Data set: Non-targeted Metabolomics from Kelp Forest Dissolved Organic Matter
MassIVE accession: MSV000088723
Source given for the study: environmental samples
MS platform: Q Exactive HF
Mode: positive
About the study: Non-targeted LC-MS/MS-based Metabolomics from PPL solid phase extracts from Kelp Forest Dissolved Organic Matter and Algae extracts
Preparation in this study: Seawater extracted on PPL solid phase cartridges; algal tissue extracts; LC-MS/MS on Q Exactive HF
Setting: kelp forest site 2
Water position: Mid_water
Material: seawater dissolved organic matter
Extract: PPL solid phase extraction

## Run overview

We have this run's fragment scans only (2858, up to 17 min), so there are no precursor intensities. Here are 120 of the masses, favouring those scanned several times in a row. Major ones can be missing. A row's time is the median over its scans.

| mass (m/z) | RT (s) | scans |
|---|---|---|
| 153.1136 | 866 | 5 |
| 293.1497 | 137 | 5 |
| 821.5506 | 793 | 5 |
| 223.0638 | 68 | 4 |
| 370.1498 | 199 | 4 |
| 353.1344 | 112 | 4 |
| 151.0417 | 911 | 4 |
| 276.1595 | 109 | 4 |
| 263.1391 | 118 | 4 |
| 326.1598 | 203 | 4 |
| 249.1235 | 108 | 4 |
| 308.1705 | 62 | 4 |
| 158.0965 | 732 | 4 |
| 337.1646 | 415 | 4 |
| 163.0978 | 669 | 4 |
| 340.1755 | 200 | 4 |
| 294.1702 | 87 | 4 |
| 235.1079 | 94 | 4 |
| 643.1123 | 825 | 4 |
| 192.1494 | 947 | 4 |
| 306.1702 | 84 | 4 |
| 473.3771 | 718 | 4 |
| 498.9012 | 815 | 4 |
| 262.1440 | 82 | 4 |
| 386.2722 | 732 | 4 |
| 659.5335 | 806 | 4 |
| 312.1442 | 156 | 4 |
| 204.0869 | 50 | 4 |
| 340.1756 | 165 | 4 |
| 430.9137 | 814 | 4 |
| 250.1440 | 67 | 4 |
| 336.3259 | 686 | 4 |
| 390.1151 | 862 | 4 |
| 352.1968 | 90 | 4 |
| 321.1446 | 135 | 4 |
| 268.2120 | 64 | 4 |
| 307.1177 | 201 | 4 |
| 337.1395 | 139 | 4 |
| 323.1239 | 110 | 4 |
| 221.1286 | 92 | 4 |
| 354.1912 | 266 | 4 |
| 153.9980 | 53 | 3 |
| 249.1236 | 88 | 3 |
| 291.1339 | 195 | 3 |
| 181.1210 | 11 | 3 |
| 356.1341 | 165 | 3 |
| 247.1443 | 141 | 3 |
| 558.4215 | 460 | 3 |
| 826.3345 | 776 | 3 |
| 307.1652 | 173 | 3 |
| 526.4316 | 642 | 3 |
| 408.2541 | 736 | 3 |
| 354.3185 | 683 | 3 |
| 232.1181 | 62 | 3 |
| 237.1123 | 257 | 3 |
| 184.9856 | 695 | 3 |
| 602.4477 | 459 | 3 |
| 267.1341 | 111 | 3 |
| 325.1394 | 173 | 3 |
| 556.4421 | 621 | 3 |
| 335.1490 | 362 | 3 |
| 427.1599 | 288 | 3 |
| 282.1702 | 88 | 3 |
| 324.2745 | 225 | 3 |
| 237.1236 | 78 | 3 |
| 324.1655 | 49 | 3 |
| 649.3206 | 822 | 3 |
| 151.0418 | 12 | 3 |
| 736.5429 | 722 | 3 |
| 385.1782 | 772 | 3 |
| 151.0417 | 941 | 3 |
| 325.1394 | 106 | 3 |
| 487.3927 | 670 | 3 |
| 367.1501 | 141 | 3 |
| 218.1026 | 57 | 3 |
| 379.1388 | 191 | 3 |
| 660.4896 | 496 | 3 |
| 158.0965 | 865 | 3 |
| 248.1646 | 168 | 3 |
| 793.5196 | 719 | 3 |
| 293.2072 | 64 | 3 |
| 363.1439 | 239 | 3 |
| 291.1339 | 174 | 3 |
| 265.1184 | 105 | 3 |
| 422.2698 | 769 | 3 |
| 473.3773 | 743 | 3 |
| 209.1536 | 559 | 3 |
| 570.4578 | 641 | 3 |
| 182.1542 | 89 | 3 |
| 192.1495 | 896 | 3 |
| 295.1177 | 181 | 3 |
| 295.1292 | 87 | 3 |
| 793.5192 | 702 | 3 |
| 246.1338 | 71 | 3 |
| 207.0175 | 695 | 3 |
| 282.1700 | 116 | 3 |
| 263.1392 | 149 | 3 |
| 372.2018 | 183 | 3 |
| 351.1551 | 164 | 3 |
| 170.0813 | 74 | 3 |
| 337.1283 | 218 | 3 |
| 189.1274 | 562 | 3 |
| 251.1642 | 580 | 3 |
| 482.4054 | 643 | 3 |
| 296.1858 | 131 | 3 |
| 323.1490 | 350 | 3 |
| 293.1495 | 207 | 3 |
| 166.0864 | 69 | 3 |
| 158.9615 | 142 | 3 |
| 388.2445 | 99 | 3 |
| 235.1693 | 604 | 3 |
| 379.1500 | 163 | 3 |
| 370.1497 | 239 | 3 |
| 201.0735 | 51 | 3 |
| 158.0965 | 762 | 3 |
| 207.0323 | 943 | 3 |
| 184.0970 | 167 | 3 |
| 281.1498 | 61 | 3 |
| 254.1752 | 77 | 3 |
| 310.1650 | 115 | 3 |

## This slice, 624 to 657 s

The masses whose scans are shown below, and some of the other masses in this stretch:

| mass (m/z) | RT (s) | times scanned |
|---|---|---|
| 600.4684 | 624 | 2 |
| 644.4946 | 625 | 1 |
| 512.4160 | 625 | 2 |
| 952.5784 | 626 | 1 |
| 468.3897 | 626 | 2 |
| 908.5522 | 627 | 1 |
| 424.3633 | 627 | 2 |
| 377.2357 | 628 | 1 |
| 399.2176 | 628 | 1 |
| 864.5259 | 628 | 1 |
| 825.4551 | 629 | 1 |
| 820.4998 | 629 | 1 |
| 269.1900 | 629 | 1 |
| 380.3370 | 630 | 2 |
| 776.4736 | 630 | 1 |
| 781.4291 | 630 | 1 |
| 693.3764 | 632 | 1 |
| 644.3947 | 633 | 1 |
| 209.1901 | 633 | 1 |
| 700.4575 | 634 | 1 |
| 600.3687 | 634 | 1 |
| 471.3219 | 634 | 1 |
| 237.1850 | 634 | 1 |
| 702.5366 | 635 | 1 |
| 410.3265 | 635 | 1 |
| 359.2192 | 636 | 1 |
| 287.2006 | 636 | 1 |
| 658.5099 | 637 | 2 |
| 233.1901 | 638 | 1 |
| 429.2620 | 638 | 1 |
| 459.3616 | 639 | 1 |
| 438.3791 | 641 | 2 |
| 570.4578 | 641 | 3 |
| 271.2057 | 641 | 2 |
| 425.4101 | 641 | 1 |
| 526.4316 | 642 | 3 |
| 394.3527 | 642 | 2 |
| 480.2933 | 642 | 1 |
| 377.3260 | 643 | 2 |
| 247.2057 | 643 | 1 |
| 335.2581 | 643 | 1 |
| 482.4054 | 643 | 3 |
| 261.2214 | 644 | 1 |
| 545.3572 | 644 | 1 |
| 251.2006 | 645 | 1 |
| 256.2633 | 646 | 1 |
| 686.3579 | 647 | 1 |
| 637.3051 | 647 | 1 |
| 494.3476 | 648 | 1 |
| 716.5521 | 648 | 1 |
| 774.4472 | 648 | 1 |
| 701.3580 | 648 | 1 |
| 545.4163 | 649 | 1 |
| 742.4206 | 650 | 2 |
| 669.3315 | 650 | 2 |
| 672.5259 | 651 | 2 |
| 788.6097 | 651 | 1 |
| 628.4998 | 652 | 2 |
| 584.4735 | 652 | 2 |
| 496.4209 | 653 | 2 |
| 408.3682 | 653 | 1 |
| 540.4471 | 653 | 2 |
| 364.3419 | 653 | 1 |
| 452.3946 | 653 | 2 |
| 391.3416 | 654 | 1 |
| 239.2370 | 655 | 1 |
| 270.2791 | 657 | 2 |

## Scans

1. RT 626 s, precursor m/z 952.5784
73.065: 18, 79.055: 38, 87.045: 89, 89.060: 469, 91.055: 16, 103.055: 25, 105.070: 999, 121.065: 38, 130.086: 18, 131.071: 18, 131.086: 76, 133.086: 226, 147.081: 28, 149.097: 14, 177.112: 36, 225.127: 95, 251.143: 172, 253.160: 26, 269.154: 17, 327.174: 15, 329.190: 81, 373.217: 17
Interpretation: Small ions: 133.086 C6H13O3+, 131.086 C10H11+, 105.070 C8H9+, 89.060 C4H9O2+, 87.045 C4H7O2+. Often a marker: 133.086 (polyethylene glycol unit), 89.060 (polyethylene glycol unit); isomers are possible. No confident formula. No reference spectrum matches.

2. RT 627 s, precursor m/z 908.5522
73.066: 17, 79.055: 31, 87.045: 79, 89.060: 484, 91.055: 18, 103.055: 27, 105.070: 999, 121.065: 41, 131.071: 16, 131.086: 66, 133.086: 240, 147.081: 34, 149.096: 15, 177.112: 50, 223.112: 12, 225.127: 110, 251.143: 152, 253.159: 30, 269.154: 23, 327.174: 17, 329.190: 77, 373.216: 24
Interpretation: Small ions: 133.086 C6H13O3+, 131.086 C10H11+, 105.070 C8H9+, 89.060 C4H9O2+, 87.045 C4H7O2+. Often a marker: 133.086 (polyethylene glycol unit), 89.060 (polyethylene glycol unit); isomers are possible. No confident formula. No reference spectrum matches.

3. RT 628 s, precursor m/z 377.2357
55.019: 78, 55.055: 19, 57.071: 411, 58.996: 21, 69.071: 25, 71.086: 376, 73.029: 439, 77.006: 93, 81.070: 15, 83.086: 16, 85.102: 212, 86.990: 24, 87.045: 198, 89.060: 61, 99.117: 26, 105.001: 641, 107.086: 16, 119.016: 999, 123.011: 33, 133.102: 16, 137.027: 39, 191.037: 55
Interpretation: Ion C19H37O5S+, likely [M+H]+ of C19H36O5S; structure open.
Peaks: 55.019 C3H3O+ | 57.071 C4H9+ | 71.086 C5H11+ | 73.029 C3H5O2+ | 77.006 C2H5OS+ | 85.102 C6H13+ | 87.045 C4H7O2+ | 105.001 C3H5O2S+ | 119.016 C4H7O2S+ | 191.037 C7H11O4S+ (loss of C12H26O)

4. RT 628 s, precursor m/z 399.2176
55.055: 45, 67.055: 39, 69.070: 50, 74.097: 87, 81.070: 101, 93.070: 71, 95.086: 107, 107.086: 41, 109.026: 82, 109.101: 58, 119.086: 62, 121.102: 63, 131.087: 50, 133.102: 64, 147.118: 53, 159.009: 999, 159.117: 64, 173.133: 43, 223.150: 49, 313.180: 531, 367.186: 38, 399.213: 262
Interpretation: Appears at about the same time as scan 3, and together they fit one molecule, C19H36O5S, as [M+H]+ there and [M+Na]+ here. That would make the ion C19H36NaO5S+.
Peaks: 55.055 C4H7+ | 69.070 C5H9+ | 81.070 C6H9+ | 93.070 C7H9+ | 95.086 C7H11+ | 107.086 C8H11+ | 109.026 C4H6NaO2+ | 109.101 C8H13+ | 119.086 C9H11+ | 121.102 C9H13+ | 131.087 C10H11+ | 133.102 C10H13+ | 147.118 C11H15+ | 159.117 C12H15+ | 173.133 C13H17+ | 223.150 C12H24NaS+ (loss of C7H12O5)

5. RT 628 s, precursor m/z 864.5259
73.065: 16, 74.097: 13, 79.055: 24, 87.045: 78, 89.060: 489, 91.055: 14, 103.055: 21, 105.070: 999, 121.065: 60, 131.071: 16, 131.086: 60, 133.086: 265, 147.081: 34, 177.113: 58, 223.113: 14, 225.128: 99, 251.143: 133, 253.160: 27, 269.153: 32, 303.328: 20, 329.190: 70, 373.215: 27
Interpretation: Small ions: 133.086 C6H13O3+, 131.086 C10H11+, 121.065 C8H9O+, 105.070 C8H9+, 89.060 C4H9O2+, 87.045 C4H7O2+. Often a marker: 133.086 (polyethylene glycol unit), 89.060 (polyethylene glycol unit); isomers are possible. No confident formula. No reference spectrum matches.

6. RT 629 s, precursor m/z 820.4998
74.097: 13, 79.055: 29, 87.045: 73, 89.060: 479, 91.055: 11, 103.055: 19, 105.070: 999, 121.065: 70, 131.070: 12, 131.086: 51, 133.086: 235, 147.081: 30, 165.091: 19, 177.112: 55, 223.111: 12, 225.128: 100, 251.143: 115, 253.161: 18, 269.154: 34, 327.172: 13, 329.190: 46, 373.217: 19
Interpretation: Small ions: 133.086 C6H13O3+, 131.086 C10H11+, 121.065 C8H9O+, 105.070 C8H9+, 89.060 C4H9O2+, 87.045 C4H7O2+. Often a marker: 133.086 (polyethylene glycol unit), 89.060 (polyethylene glycol unit); isomers are possible. No confident formula. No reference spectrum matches.

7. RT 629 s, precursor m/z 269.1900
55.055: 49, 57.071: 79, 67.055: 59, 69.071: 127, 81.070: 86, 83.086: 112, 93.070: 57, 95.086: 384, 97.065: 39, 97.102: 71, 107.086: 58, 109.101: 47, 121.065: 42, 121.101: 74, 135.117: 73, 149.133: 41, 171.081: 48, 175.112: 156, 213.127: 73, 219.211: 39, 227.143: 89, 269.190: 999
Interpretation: Ion formula C19H25O+; adduct and structure open.
Peaks: 55.055 C4H7+ | 57.071 C4H9+ | 67.055 C5H7+ | 69.071 C5H9+ | 81.070 C6H9+ (loss of C13H16O) | 83.086 C6H11+ (loss of C13H14O) | 93.070 C7H9+ (loss of C12H16O) | 95.086 C7H11+ (loss of C12H14O) | 97.065 C6H9O+ (loss of C13H16) | 97.102 C7H13+ (loss of C12H12O) | 107.086 C8H11+ (loss of C11H14O) | 109.101 C8H13+ (loss of C11H12O) | 121.065 C8H9O+ (loss of C11H16) | 121.101 C9H13+ (loss of C10H12O) | 135.117 C10H15+ (loss of C9H10O) | 149.133 C11H17+ (loss of C8H8O) | 171.081 C12H11O+ (loss of C7H14) | 175.112 C12H15O+ (loss of C7H10) | 213.127 C15H17O+ (loss of C4H8) | 227.143 C16H19O+ (loss of C3H6) | 269.190 C19H25O+ (precursor)

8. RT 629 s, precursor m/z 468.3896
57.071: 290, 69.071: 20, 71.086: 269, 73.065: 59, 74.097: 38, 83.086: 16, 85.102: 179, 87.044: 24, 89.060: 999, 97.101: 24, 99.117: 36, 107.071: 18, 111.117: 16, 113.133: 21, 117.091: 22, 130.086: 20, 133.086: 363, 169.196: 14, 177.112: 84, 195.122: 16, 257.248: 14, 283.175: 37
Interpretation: [M+NH4]+ of C24H50O7; a weak lead is Hexaethylene glycol monododecyl ether, CCCCCCCCCCCCOCCOCCOCCOCCOCCOCCO or something close to it. Likely class: Organooxygen compounds.
Peaks: 57.071 C4H9+ | 71.086 C5H11+ | 73.065 C4H9O+ | 85.102 C6H13+

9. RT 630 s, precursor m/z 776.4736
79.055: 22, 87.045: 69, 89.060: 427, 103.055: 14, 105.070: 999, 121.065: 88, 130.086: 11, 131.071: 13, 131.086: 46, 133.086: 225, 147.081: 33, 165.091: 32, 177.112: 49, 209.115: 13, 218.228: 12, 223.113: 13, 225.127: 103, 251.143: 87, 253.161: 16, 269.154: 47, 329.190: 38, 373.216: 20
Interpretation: Small ions: 133.086 C6H13O3+, 121.065 C8H9O+, 105.070 C8H9+, 89.060 C4H9O2+, 87.045 C4H7O2+. Often a marker: 133.086 (polyethylene glycol unit), 89.060 (polyethylene glycol unit); isomers are possible. No confident formula. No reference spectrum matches.

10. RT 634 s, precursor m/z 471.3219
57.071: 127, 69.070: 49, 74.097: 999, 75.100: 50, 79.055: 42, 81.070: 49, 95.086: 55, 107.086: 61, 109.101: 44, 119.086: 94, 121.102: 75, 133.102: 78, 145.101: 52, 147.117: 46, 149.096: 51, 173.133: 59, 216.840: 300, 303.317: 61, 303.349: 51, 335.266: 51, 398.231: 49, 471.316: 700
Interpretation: Small ions: 173.133 C13H17+, 133.102 C10H13+, 121.102 C9H13+, 119.086 C9H11+, 107.086 C8H11+, 95.086 C7H11+, 74.097 C4H12N+. No confident formula. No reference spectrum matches.

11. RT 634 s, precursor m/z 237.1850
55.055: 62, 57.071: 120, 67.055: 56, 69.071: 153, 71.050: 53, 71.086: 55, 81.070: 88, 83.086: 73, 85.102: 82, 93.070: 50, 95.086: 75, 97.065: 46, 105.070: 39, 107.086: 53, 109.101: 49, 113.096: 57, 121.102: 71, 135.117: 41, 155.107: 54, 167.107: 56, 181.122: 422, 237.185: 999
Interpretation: Ion C15H25O2+, likely [M+H]+ of C15H24O2; structure open.
Peaks: 55.055 C4H7+ (loss of C11H18O2) | 57.071 C4H9+ (loss of C11H16O2) | 67.055 C5H7+ (loss of C10H18O2) | 69.071 C5H9+ (loss of C10H16O2) | 71.050 C4H7O+ (loss of C11H18O) | 71.086 C5H11+ (loss of C10H14O2) | 81.070 C6H9+ (loss of C9H16O2) | 83.086 C6H11+ (loss of C9H14O2) | 85.102 C6H13+ (loss of C9H12O2) | 93.070 C7H9+ (loss of C8H16O2) | 95.086 C7H11+ (loss of C8H14O2) | 97.065 C6H9O+ (loss of C9H16O) | 105.070 C8H9+ (loss of C7H16O2) | 107.086 C8H11+ (loss of C7H14O2) | 109.101 C8H13+ (loss of C7H12O2) | 113.096 C7H13O+ (loss of C8H12O) | 121.102 C9H13+ (loss of C6H12O2) | 135.117 C10H15+ (loss of C5H10O2) | 155.107 C9H15O2+ (loss of C6H10) | 167.107 C10H15O2+ (loss of C5H10) | 181.122 C11H17O2+ (loss of C4H8) | 237.185 C15H25O2+ (precursor)

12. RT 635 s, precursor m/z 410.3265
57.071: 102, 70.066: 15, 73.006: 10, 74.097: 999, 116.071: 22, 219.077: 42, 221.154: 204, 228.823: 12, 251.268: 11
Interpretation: Ion formula C24H44NO4+; adduct and structure open.
Peaks: 57.071 C4H9+ | 74.097 C4H12N+ | 221.154 C14H21O2+ (loss of C10H23NO2)

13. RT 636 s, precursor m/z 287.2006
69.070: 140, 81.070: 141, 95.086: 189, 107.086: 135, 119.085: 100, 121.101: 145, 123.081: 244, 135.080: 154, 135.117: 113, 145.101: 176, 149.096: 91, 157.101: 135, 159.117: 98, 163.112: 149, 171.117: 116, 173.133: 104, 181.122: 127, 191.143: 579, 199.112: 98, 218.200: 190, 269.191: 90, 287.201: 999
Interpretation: Ion formula C19H27O2+; adduct and structure open. May be an in-source fragment.
Peaks: 69.070 C5H9+ | 81.070 C6H9+ | 95.086 C7H11+ (loss of C12H16O2) | 107.086 C8H11+ (loss of C11H16O2) | 119.085 C9H11+ (loss of C10H16O2) | 121.101 C9H13+ (loss of C10H14O2) | 123.081 C8H11O+ (loss of C11H16O) | 135.080 C9H11O+ (loss of C10H16O) | 135.117 C10H15+ (loss of C9H12O2) | 145.101 C11H13+ (loss of C8H14O2) | 149.096 C10H13O+ (loss of C9H14O) | 157.101 C12H13+ (loss of C7H14O2) | 159.117 C12H15+ (loss of C7H12O2) | 163.112 C11H15O+ (loss of C8H12O) | 171.117 C13H15+ (loss of C6H12O2) | 173.133 C13H17+ (loss of C6H10O2) | 181.122 C11H17O2+ (loss of C8H10) | 191.143 C13H19O+ (loss of C6H8O) | 199.112 C14H15O+ (loss of C5H12O) | 269.191 C19H25O+ (loss of H2O) | 287.201 C19H27O2+ (precursor)

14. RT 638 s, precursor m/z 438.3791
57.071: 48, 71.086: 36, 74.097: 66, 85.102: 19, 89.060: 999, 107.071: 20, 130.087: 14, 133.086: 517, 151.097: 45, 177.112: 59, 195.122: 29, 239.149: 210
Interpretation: Ion C23H52NO6+, likely [M+NH4]+ of C23H48O6; structure open.
Peaks: 57.071 C4H9+ | 151.097 C6H15O4+ | 239.149 C10H23O6+ (loss of C13H29N)
Candidates for C23H48O6 [M+NH4]+, with the chance of each: 2-[2-[2-[2-(2-tridecoxyethoxy)ethoxy]ethoxy]ethoxy]ethanol, CCCCCCCCCCCCCOCCOCCOCCOCCOCCO (0.19) | CCCCCCCCCCCC(C)OCCOCCOCCOCCOCCO (in silico) (0.13) | something else (0.68)

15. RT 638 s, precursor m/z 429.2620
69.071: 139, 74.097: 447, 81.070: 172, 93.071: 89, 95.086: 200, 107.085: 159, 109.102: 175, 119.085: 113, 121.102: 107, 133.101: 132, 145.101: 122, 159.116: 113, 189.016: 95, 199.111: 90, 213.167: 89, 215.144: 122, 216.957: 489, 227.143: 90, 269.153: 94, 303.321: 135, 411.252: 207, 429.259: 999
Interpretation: Mass differences fit H2O to 411.252. Small ions: 121.102 C9H13+, 119.085 C9H11+, 109.102 C8H13+, 107.085 C8H11+, 95.086 C7H11+, 93.071 C7H9+, 81.070 C6H9+, 74.097 C4H12N+. No confident formula. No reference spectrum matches.

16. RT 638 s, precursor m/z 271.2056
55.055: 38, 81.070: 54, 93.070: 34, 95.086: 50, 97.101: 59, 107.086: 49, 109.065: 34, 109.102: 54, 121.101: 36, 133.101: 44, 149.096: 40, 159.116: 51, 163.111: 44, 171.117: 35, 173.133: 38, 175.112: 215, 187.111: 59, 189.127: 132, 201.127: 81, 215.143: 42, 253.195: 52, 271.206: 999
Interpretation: Ion formula C19H27O+; adduct and structure open.
Peaks: 55.055 C4H7+ | 81.070 C6H9+ (loss of C13H18O) | 93.070 C7H9+ (loss of C12H18O) | 95.086 C7H11+ (loss of C12H16O) | 97.101 C7H13+ (loss of C12H14O) | 107.086 C8H11+ (loss of C11H16O) | 109.065 C7H9O+ (loss of C12H18) | 109.102 C8H13+ (loss of C11H14O) | 121.101 C9H13+ (loss of C10H14O) | 133.101 C10H13+ (loss of C9H14O) | 149.096 C10H13O+ (loss of C9H14) | 159.116 C12H15+ (loss of C7H12O) | 163.111 C11H15O+ (loss of C8H12) | 171.117 C13H15+ (loss of C6H12O) | 173.133 C13H17+ (loss of C6H10O) | 175.112 C12H15O+ (loss of C7H12) | 189.127 C13H17O+ (loss of C6H10) | 201.127 C14H17O+ (loss of C5H10) | 215.143 C15H19O+ (loss of C4H8) | 253.195 C19H25+ (loss of H2O) | 271.206 C19H27O+ (precursor)

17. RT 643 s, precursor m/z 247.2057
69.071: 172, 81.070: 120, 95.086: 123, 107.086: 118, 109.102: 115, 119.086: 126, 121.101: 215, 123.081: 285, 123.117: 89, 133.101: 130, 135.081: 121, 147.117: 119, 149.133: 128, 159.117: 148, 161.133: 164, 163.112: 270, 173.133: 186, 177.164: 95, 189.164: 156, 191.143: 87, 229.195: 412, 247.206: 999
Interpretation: Ion formula C17H27O+; adduct and structure open. Likely class: Prenol lipids.
Peaks: 69.071 C5H9+ (loss of C12H18O) | 81.070 C6H9+ (loss of C11H18O) | 95.086 C7H11+ (loss of C10H16O) | 107.086 C8H11+ (loss of C9H16O) | 109.102 C8H13+ (loss of C9H14O) | 119.086 C9H11+ (loss of C8H16O) | 121.101 C9H13+ (loss of C8H14O) | 123.081 C8H11O+ (loss of C9H16) | 123.117 C9H15+ (loss of C8H12O) | 133.101 C10H13+ (loss of C7H14O) | 135.081 C9H11O+ (loss of C8H16) | 147.117 C11H15+ (loss of C6H12O) | 149.133 C11H17+ (loss of C6H10O) | 159.117 C12H15+ (loss of C5H12O) | 161.133 C12H17+ (loss of C5H10O) | 163.112 C11H15O+ (loss of C6H12) | 173.133 C13H17+ (loss of C4H10O) | 177.164 C13H21+ (loss of C4H6O) | 189.164 C14H21+ (loss of C3H6O) | 191.143 C13H19O+ (loss of C4H8) | 229.195 C17H25+ (loss of H2O) | 247.206 C17H27O+ (precursor)
Candidates for C17H26O [M+H]+, with the chance of each: Acetylcedrene, CC(=O)C1=C(C)C2CC3(C1)C(C)CCC3C2(C)C (0.09) | C=C1CCC23CC1C(C)(C)C2C(C(C)=O)CC3C (0.04) | something else (0.87)

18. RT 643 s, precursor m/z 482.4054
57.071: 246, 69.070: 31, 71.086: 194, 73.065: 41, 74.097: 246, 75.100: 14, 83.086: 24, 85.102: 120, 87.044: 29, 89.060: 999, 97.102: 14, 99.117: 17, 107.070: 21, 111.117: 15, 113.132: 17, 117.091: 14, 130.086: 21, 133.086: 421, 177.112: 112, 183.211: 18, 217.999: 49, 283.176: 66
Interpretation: Ion formula C25H56NO7+; adduct and structure open. Likely class: Organooxygen compounds.
Peaks: 57.071 C4H9+ | 71.086 C5H11+ | 73.065 C4H9O+ | 85.102 C6H13+ | 283.176 C12H27O7+ (loss of C13H29N)

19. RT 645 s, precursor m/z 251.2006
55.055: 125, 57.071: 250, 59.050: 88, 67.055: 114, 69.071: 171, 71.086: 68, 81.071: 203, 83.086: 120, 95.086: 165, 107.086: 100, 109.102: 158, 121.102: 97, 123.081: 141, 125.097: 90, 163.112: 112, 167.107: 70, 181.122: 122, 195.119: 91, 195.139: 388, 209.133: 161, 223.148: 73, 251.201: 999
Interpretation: Ion C16H27O2+, likely [M+H]+ of C16H26O2; structure open.
Peaks: 55.055 C4H7+ (loss of C12H20O2) | 57.071 C4H9+ (loss of C12H18O2) | 59.050 C3H7O+ (loss of C13H20O) | 67.055 C5H7+ (loss of C11H20O2) | 69.071 C5H9+ (loss of C11H18O2) | 71.086 C5H11+ (loss of C11H16O2) | 81.071 C6H9+ (loss of C10H18O2) | 83.086 C6H11+ (loss of C10H16O2) | 95.086 C7H11+ (loss of C9H16O2) | 107.086 C8H11+ (loss of C8H16O2) | 109.102 C8H13+ (loss of C8H14O2) | 121.102 C9H13+ (loss of C7H14O2) | 123.081 C8H11O+ (loss of C8H16O) | 125.097 C8H13O+ (loss of C8H14O) | 163.112 C11H15O+ (loss of C5H12O) | 167.107 C10H15O2+ (loss of C6H12) | 195.139 C12H19O2+ (loss of C4H8) | 251.201 C16H27O2+ (precursor)

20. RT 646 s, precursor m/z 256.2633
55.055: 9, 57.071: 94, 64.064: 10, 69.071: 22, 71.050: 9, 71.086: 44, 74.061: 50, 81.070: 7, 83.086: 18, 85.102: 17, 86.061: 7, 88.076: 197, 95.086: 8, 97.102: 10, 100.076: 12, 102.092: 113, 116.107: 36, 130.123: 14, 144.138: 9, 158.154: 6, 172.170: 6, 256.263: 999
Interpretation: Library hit: Palmitamide; C16H33NO; [M+H]+; CCCCCCCCCCCCCCCC(N)=O. Lipid shorthand: FA 16:0 amide. Branching and double-bond position are not determined by this spectrum.
Peaks: 55.055 C4H7+ | 57.071 C4H9+ (loss of C12H25NO) | 69.071 C5H9+ (loss of C11H25NO) | 71.050 C4H7O+ (loss of C12H27N) | 71.086 C5H11+ (loss of C11H23NO) | 74.061 C3H8NO+ (loss of C13H26) | 81.070 C6H9+ | 83.086 C6H11+ (loss of C10H23NO) | 85.102 C6H13+ (loss of C10H21NO) | 86.061 C4H8NO+ (loss of C12H26) | 88.076 C4H10NO+ (loss of C12H24) | 95.086 C7H11+ | 97.102 C7H13+ (loss of C9H21NO) | 100.076 C5H10NO+ (loss of C11H24) | 102.092 C5H12NO+ (loss of C11H22) | 116.107 C6H14NO+ (loss of C10H20) | 130.123 C7H16NO+ (loss of C9H18) | 144.138 C8H18NO+ (loss of C8H16) | 158.154 C9H20NO+ (loss of C7H14) | 172.170 C10H22NO+ (loss of C6H12) | 256.263 C16H34NO+ (precursor)

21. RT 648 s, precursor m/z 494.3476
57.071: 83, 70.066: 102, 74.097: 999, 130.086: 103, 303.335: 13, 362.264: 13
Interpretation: Tentative formulas, best first: C28H48NO6+, score 0.81. The first would be C28H47NO6 as [M+H]+. Under C28H48NO6+: assigned ions: 130.086 C6H12NO2+, 74.097 C4H12N+, 70.066 C4H8N+, 57.071 C4H9+. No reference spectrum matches.

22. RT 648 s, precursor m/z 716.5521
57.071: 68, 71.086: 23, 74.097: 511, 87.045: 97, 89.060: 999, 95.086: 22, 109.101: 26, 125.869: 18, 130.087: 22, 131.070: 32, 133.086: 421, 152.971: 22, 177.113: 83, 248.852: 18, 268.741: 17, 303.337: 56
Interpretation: Ion formula C36H78NO12+; adduct and structure open. Likely class: Organooxygen compounds.
Peaks: 57.071 C4H9+ | 87.045 C4H7O2+ | 89.060 C4H9O2+ | 133.086 C6H13O3+ | 177.113 C8H17O4+

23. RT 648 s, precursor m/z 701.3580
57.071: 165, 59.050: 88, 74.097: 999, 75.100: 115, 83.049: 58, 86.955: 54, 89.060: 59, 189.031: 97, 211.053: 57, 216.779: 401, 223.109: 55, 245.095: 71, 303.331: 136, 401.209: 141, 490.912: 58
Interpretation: Best ion formula, uncertain: C35H59O10P2+. A better scan would help confirm this. Some main peaks are unassigned, so the spectrum may be mixed.

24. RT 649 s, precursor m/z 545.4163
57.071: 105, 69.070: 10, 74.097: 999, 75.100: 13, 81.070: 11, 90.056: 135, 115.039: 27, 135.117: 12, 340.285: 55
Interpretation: Tentative formulas, best first: C29H57N2O7+, score 0.80. Under C29H57N2O7+: fragments: 340.285 C20H38NO3+, 90.056 C3H8NO2+, 74.097 C4H12N+, 57.071 C4H9+. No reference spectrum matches.

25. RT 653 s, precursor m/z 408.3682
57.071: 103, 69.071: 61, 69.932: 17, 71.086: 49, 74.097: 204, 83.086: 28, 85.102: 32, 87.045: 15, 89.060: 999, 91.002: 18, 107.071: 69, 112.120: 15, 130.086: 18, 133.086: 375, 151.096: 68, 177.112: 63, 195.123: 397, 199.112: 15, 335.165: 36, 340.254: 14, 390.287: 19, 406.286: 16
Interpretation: Ion formula C22H50NO5+; adduct and structure open. Likely class: Organooxygen compounds.
Peaks: 57.071 C4H9+ | 69.071 C5H9+ | 71.086 C5H11+ | 107.071 C4H11O3+ | 151.096 C6H15O4+ | 195.123 C8H19O5+

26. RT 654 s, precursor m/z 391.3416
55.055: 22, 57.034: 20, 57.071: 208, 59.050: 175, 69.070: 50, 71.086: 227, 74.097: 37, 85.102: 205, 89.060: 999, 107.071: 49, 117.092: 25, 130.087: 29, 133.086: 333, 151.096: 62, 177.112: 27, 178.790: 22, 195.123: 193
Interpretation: [M+H]+ of C22H46O5; a weak lead is 2-[2-[2-(2-tetradecoxyethoxy)ethoxy]ethoxy]ethanol, CCCCCCCCCCCCCCOCCOCCOCCOCCO or something close to it. Likely class: Organooxygen compounds.
Peaks: 57.071 C4H9+ | 59.050 C3H7O+ | 69.070 C5H9+ | 71.086 C5H11+ | 85.102 C6H13+ | 107.071 C4H11O3+ | 151.096 C6H15O4+ | 195.123 C8H19O5+ (loss of C14H28)

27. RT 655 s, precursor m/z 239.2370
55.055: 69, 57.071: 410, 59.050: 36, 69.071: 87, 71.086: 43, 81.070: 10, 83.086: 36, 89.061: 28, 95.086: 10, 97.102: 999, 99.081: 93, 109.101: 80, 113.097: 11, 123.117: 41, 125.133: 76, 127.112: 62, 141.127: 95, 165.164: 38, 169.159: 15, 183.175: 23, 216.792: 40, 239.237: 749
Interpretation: Ion formula C16H31O+; adduct and structure open.
Peaks: 55.055 C4H7+ (loss of C12H24O) | 57.071 C4H9+ (loss of C12H22O) | 69.071 C5H9+ (loss of C11H22O) | 71.086 C5H11+ (loss of C11H20O) | 97.102 C7H13+ (loss of C9H18O) | 99.081 C6H11O+ (loss of C10H20) | 109.101 C8H13+ (loss of C8H18O) | 123.117 C9H15+ (loss of C7H16O) | 125.133 C9H17+ (loss of C7H14O) | 127.112 C8H15O+ (loss of C8H16) | 141.127 C9H17O+ (loss of C7H14) | 239.237 C16H31O+ (precursor)

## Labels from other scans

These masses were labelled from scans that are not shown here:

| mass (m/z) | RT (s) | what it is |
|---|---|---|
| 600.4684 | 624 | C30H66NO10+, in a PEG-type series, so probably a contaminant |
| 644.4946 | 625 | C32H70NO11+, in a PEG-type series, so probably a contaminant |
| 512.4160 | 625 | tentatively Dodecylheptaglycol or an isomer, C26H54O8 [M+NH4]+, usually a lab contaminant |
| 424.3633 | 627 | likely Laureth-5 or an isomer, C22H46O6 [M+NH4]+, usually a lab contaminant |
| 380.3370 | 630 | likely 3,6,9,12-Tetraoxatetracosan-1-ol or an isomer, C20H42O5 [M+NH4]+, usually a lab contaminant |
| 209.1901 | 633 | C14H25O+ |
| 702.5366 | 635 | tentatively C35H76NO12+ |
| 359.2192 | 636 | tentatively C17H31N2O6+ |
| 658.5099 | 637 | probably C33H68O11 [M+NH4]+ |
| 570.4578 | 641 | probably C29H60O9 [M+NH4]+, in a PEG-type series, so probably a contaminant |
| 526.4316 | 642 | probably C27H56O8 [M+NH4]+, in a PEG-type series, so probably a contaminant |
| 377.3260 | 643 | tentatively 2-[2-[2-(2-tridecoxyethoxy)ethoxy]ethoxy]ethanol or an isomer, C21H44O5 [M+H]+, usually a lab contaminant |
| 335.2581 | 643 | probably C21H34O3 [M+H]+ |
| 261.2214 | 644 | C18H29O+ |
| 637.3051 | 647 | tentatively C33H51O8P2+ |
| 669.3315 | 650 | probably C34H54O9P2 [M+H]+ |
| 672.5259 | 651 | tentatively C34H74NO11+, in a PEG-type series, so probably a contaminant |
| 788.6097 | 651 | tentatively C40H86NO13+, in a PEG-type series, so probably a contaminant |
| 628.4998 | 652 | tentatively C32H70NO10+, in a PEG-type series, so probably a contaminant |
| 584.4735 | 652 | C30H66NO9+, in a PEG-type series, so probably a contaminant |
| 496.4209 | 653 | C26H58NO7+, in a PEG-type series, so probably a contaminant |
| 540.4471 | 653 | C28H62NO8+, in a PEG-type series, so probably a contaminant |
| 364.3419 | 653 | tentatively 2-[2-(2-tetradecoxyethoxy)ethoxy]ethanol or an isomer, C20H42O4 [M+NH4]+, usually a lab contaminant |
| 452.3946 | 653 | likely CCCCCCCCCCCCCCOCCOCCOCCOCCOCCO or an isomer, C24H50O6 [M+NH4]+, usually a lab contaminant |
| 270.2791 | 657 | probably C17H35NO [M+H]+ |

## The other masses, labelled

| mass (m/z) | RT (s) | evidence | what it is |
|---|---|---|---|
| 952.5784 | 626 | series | probably an ethoxylated polymer, in a series 44.026 Da apart in neutral mass |
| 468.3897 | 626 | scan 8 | tentatively Hexaethylene glycol monododecyl ether or an isomer, C24H50O7 [M+NH4]+, usually a lab contaminant |
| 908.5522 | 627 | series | probably an ethoxylated polymer, in a series 44.026 Da apart in neutral mass |
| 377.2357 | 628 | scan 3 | probably C19H36O5S [M+H]+ |
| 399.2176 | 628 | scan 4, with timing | probably [M+Na]+ of the molecule that gives 377.2357 (C19H36O5S) |
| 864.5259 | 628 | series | probably an ethoxylated polymer, in a series 44.026 Da apart in neutral mass |
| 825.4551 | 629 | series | probably an ethoxylated polymer, in a series 44.026 Da apart in neutral mass |
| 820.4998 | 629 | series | probably an ethoxylated polymer, in a series 44.026 Da apart in neutral mass |
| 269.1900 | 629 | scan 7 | C19H25O+ |
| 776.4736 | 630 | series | probably an ethoxylated polymer, in a series 44.026 Da apart in neutral mass |
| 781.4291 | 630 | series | probably an ethoxylated polymer, in a series 44.026 Da apart in neutral mass |
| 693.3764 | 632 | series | probably an ethoxylated polymer, in a series 44.026 Da apart in neutral mass |
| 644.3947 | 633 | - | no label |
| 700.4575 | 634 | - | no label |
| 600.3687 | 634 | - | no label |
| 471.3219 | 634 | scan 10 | no label |
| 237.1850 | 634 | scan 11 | probably C15H24O2 [M+H]+ |
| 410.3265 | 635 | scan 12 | C24H44NO4+ |
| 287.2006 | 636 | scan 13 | C19H27O2+ |
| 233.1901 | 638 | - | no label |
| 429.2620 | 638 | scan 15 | no label |
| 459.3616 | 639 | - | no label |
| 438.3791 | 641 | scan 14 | probably C23H48O6 [M+NH4]+, in a PEG-type series, so probably a contaminant |
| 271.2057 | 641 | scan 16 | C19H27O+ |
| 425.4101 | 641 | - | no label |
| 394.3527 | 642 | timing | probably [M+NH4]+ of the molecule that gives 377.3260 (C21H44O5), usually a lab contaminant |
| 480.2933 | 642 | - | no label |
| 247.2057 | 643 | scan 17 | C17H27O+ |
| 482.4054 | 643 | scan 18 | C25H56NO7+, in a PEG-type series, so probably a contaminant |
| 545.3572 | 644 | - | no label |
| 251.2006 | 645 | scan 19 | probably C16H26O2 [M+H]+ |
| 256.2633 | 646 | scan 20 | putatively Palmitamide or an isomer, C16H33NO [M+H]+, usually a lab contaminant |
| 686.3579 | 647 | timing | probably [M+NH4]+ of the molecule that gives 669.3315 (C34H54O9P2) |
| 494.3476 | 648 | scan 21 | no label |
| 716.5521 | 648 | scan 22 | C36H78NO12+, in a PEG-type series, so probably a contaminant |
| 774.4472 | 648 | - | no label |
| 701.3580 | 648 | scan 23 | tentatively C35H59O10P2+ (the spectrum may be mixed) |
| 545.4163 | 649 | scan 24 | no label |
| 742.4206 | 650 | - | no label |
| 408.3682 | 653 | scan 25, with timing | probably [M+NH4]+ of the molecule that gives 391.3416 (C22H46O5), usually a lab contaminant |
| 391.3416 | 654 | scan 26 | tentatively 2-[2-[2-(2-tetradecoxyethoxy)ethoxy]ethoxy]ethanol or an isomer, C22H46O5 [M+H]+, usually a lab contaminant |
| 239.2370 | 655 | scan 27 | C16H31O+ |

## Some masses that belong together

- At 628 s, 2 masses probably come from one molecule, C19H36O5S: 377.2357 [M+H]+ and 399.2176 [M+Na]+.
- At 643 s, 2 masses probably come from one molecule, tentatively 2-[2-[2-(2-tridecoxyethoxy)ethoxy]ethoxy]ethanol or an isomer (C21H44O5), usually a lab contaminant: 377.3260 [M+H]+ and 394.3527 [M+NH4]+.
- At 650 s, 2 masses probably come from one molecule, C34H54O9P2: 669.3315 [M+H]+ and 686.3579 [M+NH4]+.
- At 654 s, 2 masses probably come from one molecule, tentatively 2-[2-[2-(2-tetradecoxyethoxy)ethoxy]ethoxy]ethanol or an isomer (C22H46O5), usually a lab contaminant: 391.3416 [M+H]+ and 408.3682 [M+NH4]+.